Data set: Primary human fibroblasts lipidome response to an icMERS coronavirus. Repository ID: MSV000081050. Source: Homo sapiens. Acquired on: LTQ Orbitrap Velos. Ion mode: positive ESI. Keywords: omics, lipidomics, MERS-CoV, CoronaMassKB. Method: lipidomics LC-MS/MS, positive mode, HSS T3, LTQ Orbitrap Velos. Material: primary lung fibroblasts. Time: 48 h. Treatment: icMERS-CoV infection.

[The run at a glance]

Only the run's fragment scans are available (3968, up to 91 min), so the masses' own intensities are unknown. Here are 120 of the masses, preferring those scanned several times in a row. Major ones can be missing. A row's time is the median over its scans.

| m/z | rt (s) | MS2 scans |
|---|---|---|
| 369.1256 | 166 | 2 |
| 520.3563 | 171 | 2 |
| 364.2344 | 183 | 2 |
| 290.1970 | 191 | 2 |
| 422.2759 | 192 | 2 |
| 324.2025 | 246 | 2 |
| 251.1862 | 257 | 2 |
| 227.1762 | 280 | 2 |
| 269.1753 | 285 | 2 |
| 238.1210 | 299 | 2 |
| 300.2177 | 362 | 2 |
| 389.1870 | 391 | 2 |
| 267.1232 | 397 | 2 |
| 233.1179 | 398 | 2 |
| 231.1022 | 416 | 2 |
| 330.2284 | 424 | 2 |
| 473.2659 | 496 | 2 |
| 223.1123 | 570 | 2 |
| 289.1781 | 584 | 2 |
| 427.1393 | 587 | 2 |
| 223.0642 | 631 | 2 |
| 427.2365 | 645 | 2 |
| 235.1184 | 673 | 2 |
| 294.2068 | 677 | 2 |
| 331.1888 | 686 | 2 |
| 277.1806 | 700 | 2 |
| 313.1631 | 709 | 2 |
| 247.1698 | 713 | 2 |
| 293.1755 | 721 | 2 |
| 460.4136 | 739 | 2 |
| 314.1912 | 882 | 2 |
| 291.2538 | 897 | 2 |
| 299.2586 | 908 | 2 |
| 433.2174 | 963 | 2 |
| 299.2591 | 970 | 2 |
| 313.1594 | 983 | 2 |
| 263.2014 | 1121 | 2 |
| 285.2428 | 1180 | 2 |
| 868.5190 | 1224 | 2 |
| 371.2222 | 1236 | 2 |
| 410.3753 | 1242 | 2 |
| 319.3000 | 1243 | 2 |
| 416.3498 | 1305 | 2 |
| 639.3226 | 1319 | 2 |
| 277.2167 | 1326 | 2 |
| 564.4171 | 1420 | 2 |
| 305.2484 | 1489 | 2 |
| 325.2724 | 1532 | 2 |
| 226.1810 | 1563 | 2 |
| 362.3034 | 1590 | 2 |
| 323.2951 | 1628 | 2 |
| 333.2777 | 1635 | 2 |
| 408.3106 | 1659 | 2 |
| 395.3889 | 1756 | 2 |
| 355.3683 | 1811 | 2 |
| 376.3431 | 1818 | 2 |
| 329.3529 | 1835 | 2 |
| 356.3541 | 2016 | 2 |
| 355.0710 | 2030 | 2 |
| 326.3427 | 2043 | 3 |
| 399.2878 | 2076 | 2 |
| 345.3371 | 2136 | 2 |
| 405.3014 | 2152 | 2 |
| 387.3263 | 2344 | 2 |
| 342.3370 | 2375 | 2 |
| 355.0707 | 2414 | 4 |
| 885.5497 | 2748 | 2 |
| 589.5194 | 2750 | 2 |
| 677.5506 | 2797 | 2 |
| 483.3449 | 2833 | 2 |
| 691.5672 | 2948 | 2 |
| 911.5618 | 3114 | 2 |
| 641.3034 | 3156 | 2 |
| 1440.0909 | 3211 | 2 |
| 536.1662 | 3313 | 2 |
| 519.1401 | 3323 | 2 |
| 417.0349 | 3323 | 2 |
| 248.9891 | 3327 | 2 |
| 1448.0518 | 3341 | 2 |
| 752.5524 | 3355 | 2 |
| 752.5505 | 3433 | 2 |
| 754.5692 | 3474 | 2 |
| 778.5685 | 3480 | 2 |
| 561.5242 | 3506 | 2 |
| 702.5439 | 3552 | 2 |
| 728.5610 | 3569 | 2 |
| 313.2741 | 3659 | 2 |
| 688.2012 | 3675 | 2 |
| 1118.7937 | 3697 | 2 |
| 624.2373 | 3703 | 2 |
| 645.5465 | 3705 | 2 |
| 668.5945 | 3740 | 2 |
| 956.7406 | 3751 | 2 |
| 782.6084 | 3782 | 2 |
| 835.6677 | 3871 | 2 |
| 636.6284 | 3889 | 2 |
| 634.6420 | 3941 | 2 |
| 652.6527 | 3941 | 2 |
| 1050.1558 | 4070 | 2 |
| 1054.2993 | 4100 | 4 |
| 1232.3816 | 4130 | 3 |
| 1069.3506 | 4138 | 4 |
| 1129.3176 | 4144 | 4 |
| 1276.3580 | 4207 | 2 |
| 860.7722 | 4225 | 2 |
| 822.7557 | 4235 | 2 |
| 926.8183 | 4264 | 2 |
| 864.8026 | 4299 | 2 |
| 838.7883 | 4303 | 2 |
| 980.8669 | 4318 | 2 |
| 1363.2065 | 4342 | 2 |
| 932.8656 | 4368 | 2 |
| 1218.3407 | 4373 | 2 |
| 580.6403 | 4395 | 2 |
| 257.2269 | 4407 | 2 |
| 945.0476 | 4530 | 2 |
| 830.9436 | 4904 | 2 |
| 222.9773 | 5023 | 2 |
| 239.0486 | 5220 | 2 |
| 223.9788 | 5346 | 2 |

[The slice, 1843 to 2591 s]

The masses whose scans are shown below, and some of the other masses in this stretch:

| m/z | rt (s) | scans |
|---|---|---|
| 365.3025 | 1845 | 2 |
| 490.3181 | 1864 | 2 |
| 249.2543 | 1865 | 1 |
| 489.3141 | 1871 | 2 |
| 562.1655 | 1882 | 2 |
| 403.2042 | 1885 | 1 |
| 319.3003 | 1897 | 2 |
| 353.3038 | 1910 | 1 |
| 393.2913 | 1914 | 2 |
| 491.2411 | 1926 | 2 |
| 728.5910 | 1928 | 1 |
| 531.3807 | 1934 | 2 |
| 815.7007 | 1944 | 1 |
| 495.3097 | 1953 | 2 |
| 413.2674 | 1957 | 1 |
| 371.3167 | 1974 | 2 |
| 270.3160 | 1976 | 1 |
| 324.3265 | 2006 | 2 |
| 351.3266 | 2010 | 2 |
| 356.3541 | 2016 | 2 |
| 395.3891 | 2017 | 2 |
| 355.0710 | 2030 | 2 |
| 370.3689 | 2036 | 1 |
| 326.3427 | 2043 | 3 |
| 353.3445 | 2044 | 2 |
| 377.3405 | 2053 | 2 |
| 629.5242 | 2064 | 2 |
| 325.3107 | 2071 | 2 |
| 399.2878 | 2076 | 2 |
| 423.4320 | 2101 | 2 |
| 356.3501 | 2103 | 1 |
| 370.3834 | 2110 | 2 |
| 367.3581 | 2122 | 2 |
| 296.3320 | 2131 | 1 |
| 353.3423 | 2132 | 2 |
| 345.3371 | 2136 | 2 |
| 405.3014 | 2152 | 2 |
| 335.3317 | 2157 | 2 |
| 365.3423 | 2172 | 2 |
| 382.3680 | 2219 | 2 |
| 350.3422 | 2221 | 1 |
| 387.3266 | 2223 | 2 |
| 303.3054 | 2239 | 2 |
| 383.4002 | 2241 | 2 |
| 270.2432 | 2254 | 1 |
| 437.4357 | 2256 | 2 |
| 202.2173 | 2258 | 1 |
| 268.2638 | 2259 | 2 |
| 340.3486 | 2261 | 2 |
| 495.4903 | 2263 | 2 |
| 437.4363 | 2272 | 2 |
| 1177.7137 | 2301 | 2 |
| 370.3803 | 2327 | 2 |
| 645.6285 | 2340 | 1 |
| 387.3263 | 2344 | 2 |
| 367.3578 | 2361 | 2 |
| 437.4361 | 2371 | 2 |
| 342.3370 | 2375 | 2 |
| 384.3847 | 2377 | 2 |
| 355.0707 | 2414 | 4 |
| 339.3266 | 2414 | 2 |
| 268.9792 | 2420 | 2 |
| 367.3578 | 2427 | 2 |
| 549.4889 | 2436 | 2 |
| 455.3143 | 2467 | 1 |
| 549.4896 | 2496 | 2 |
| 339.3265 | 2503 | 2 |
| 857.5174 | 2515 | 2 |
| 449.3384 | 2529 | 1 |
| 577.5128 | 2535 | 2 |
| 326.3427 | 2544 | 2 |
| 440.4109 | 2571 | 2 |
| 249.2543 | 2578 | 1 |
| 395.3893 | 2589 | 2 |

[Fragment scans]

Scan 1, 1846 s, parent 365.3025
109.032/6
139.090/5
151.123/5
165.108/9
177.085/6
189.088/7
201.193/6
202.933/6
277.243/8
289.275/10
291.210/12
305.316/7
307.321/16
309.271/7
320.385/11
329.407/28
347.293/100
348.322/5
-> Neutral losses: H2O to 347.293. Low-mass fragments fit 151.123 C9H15N2+. Formula candidates: C18H41N2O5+ 0.30.

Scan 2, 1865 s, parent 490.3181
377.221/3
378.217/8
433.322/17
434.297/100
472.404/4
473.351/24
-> Ion formula probably C29H46O4P+. The selected precursor is its M+1 isotope peak.

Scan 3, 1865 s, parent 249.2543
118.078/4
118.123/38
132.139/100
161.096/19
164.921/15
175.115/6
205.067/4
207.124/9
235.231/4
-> Low-mass fragments fit 132.139 C7H18NO+, 118.123 C6H16NO+.

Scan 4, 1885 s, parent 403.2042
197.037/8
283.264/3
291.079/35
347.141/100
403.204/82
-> Ion formula probably C23H32O4P+.
Peak formulas, by exact mass:
197.037 C9H10O3P+
291.079 C15H16O4P+
347.141 C19H24O4P+ (loss of C4H8)
403.204 precursor
Possible structures for C23H31O4P [M+H]+ (probability):
Cc1cc2c(c(C(C)(C)C)c1)OP(=O)(O)Oc1c(cc(C)cc1C(C)(C)C)C2 (0.16)
none of these (0.84)

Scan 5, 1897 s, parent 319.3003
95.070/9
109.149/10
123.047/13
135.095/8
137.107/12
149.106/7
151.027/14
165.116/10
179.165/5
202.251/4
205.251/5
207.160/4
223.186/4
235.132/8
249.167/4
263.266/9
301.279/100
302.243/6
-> Ion formula C22H39O+; adduct and structure open. This scan alone may not settle the call. Some main peaks are unassigned, so the spectrum may be mixed.

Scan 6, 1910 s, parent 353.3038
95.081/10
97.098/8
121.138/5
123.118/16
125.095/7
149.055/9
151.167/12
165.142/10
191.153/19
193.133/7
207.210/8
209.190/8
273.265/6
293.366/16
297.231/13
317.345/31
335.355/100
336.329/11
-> Ion formula probably C22H41O3+. This scan alone may not settle the call. Some main peaks are unassigned, so the spectrum may be mixed.

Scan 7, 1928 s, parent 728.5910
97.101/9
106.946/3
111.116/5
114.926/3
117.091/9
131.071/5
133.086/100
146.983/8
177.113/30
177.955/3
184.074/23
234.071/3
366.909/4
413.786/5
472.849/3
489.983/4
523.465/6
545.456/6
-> Tentatively CCCCCCCCCCCCCCCCCCOCCOCCOCCOCCOCCOCCOCCOCCOCCOCCO or a related isomer (C38H78O11, [M+NH4]+). Likely class: Organooxygen compounds.
Peak formulas, by exact mass:
97.101 C7H13+
111.116 C8H15+
117.091 C6H13O2+
131.071 C6H11O3+
Possible structures for C38H78O11 [M+NH4]+ (probability):
CCCCCCCCCCCCCCCCCCOCCOCCOCCOCCOCCOCCOCCOCCOCCOCCO (0.42)
none of these (0.58)

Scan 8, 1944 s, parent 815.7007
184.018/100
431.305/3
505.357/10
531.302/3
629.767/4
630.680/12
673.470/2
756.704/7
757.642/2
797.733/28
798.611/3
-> Ion formula probably C47H96N2O6P+.

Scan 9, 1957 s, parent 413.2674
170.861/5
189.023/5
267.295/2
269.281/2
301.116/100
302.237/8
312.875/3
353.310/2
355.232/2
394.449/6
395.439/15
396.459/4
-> Ion formula probably C24H38NaO4+. This scan alone may not settle the call. Some main peaks are unassigned, so the spectrum may be mixed.

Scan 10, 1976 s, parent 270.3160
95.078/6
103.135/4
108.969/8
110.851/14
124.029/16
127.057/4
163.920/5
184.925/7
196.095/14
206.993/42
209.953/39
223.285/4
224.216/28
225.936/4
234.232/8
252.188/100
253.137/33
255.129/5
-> Ion formula C18H40N+; adduct and structure open. Some main peaks are unassigned, so the spectrum may be mixed.

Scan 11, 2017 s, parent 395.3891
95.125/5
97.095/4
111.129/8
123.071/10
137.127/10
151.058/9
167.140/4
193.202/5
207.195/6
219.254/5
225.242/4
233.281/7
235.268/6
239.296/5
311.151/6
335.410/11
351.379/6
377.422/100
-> Ion formula C26H51O2+; adduct and structure open. This scan alone may not settle the call. Some main peaks are unassigned, so the spectrum may be mixed.

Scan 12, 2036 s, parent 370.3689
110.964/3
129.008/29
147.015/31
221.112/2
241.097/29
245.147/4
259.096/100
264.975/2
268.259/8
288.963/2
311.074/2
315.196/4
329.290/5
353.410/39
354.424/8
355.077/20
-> Ion formula probably C23H48NO2+. Some main peaks are unassigned, so the spectrum may be mixed.

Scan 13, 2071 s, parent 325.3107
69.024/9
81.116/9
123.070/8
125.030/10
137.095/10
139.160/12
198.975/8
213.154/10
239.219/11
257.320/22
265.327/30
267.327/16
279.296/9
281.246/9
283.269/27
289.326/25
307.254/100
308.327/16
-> Ion formula C21H41O2+; adduct and structure open. This scan alone may not settle the call. Some main peaks are unassigned, so the spectrum may be mixed.

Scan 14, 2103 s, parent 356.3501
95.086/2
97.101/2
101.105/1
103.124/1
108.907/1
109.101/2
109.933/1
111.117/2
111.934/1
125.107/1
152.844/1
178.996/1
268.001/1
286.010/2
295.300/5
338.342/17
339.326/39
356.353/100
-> Low-mass fragments fit 109.101 C8H13+, 95.086 C7H11+.

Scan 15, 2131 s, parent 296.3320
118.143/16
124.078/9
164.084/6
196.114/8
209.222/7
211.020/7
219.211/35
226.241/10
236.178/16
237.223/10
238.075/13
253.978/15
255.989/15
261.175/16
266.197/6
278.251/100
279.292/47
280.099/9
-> Ion formula probably C20H42N+. Some main peaks are unassigned, so the spectrum may be mixed.

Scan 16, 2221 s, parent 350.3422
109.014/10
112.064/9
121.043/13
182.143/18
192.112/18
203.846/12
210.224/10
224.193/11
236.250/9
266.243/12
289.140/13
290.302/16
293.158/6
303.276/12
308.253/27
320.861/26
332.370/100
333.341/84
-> Unknown.

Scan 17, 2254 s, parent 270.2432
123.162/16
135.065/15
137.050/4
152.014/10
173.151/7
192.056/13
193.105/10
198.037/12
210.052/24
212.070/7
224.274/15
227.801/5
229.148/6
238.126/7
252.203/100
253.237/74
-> Ion formula C16H32NO2+; adduct and structure open. Some main peaks are unassigned, so the spectrum may be mixed.

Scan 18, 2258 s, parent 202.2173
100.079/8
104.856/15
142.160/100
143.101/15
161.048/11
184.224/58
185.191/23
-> Ion C12H28NO+, likely [M+H]+ of C12H27NO; structure open.
Peak formulas, by exact mass:
142.160 C9H20N+ (loss of C3H8O)
185.191 C12H25O+ (loss of NH3)

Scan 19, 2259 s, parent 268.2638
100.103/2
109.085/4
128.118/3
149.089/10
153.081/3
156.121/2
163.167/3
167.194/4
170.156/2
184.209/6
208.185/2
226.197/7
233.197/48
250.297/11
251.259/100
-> Ion formula C17H34NO+; adduct and structure open. This scan alone may not settle the call.

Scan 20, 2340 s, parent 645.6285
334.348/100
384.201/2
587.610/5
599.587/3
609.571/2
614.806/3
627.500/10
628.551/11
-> Formula candidates: C42H81N2O2+ 0.10.

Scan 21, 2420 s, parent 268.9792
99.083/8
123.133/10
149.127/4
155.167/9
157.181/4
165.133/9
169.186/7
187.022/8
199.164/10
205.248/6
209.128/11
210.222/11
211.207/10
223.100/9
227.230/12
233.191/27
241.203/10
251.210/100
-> Likely inorganic or metal-containing ion. This scan alone may not settle the call.

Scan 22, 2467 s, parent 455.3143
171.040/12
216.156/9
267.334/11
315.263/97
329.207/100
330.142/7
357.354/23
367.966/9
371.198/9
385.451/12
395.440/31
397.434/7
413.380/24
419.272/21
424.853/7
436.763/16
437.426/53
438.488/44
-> Ion formula probably C27H44NaO4+. This ion alone may not settle the call.

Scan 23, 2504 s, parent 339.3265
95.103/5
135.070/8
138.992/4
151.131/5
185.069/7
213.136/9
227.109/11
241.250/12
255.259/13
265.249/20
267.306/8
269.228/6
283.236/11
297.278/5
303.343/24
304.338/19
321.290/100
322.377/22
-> Ion formula probably C22H43O2+. Some main peaks are unassigned, so the spectrum may be mixed.

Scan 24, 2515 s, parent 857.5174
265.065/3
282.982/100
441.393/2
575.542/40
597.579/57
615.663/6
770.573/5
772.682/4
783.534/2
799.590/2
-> Ion C43H79NaO13P+, likely [M+Na]+ of C43H79O13P; structure open. This scan alone may not settle the call.
Peak formulas, by exact mass:
282.982 C5H9NaO10P+
575.542 C38H71O3+

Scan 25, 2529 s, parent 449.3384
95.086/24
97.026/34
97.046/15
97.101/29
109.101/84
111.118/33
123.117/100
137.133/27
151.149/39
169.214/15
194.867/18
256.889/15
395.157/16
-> Low-mass fragments fit 151.149 C11H19+, 137.133 C10H17+, 123.117 C9H15+, 111.118 C8H15+, 109.101 C8H13+, 97.101 C7H13+, 95.086 C7H11+.

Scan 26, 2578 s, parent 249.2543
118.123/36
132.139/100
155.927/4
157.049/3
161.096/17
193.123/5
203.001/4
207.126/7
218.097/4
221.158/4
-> Low-mass fragments fit 132.139 C7H18NO+, 118.123 C6H16NO+.

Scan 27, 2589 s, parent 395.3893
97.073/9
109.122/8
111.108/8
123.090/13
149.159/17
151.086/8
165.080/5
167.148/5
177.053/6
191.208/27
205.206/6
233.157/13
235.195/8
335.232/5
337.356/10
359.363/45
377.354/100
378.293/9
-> Ion formula C26H51O2+; adduct and structure open. This scan alone may not settle the call. Some main peaks are unassigned, so the spectrum may be mixed.

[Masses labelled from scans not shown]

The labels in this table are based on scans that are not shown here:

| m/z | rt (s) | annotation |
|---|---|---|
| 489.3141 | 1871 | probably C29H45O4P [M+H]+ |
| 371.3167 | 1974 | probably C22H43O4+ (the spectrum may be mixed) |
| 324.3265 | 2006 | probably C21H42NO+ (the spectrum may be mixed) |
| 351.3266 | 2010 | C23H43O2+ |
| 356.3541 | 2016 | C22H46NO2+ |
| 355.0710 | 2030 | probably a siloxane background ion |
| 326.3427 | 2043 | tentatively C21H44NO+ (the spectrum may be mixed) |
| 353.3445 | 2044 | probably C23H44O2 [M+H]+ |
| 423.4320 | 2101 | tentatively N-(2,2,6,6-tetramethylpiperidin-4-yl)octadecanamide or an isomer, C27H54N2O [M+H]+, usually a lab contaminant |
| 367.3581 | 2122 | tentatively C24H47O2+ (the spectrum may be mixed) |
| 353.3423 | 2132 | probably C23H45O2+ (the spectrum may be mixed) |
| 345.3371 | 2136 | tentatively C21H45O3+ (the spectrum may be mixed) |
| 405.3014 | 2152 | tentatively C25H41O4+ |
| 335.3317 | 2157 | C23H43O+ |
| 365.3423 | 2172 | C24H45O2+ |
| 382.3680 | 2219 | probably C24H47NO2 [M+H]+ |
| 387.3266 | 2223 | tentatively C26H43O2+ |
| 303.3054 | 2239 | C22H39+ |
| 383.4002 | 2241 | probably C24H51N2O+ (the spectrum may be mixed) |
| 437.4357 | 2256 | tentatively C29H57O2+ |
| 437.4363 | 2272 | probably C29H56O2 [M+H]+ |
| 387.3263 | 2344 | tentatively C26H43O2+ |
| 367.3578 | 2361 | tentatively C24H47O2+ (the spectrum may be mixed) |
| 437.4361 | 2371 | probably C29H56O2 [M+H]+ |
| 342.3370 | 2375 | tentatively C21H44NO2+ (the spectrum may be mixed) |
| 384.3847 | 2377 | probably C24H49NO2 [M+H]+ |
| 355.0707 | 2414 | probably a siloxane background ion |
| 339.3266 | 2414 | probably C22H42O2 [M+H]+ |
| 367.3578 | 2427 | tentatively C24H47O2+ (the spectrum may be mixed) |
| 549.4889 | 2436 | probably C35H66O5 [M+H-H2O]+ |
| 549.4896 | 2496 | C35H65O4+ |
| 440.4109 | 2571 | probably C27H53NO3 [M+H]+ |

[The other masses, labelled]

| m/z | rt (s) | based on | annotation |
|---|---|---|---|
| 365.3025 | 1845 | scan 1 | not assigned |
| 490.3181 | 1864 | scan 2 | perhaps an isotope peak of C29H46O4P+ |
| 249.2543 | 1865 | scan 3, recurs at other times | not assigned (perhaps background, or a peak's tail) |
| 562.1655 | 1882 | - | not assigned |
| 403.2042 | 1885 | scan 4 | tentatively C23H32O4P+ |
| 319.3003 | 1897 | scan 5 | probably C22H39O+ (the spectrum may be mixed) |
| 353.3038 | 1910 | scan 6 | tentatively C22H41O3+ (the spectrum may be mixed) |
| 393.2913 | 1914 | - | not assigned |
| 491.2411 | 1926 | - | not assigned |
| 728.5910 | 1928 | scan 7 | tentatively CCCCCCCCCCCCCCCCCCOCCOCCOCCOCCOCCOCCOCCOCCOCCOCCO or an isomer, C38H78O11 [M+NH4]+, usually a lab contaminant |
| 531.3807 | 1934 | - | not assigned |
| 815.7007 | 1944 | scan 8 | tentatively C47H96N2O6P+ |
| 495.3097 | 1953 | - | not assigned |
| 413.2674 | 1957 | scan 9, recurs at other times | tentatively C24H38NaO4+ (the spectrum may be mixed) (perhaps background, or a peak's tail) |
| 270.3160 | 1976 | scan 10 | probably C18H40N+ (the spectrum may be mixed) |
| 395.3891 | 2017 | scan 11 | probably C26H51O2+ (the spectrum may be mixed) |
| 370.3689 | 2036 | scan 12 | tentatively C23H48NO2+ (the spectrum may be mixed) |
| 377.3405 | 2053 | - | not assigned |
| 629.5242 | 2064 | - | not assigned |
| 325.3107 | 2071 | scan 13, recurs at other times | probably C21H41O2+ (the spectrum may be mixed) (perhaps background, or a peak's tail) |
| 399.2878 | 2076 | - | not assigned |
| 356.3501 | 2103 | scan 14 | not assigned |
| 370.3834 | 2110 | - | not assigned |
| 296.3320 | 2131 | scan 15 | tentatively C20H42N+ (the spectrum may be mixed) |
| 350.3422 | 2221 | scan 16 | not assigned |
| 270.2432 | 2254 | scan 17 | probably C16H32NO2+ (the spectrum may be mixed) |
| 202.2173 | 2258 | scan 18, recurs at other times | probably C12H27NO [M+H]+ (perhaps background, or a peak's tail) |
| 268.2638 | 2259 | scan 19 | probably C17H34NO+ |
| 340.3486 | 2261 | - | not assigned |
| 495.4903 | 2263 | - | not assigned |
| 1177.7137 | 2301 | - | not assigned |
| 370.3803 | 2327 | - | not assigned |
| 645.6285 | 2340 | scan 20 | not assigned |
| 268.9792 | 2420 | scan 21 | probably an inorganic or metal-containing ion |
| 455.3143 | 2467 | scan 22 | tentatively C27H44NaO4+ |
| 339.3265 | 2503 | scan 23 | tentatively C22H43O2+ (the spectrum may be mixed) |
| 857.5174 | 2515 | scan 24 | probably C43H79O13P [M+Na]+ |
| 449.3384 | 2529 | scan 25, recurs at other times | not assigned (perhaps background, or a peak's tail) |
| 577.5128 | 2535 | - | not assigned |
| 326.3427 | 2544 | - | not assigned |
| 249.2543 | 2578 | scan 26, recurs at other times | not assigned (perhaps background, or a peak's tail) |
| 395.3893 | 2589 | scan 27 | probably C26H51O2+ (the spectrum may be mixed) |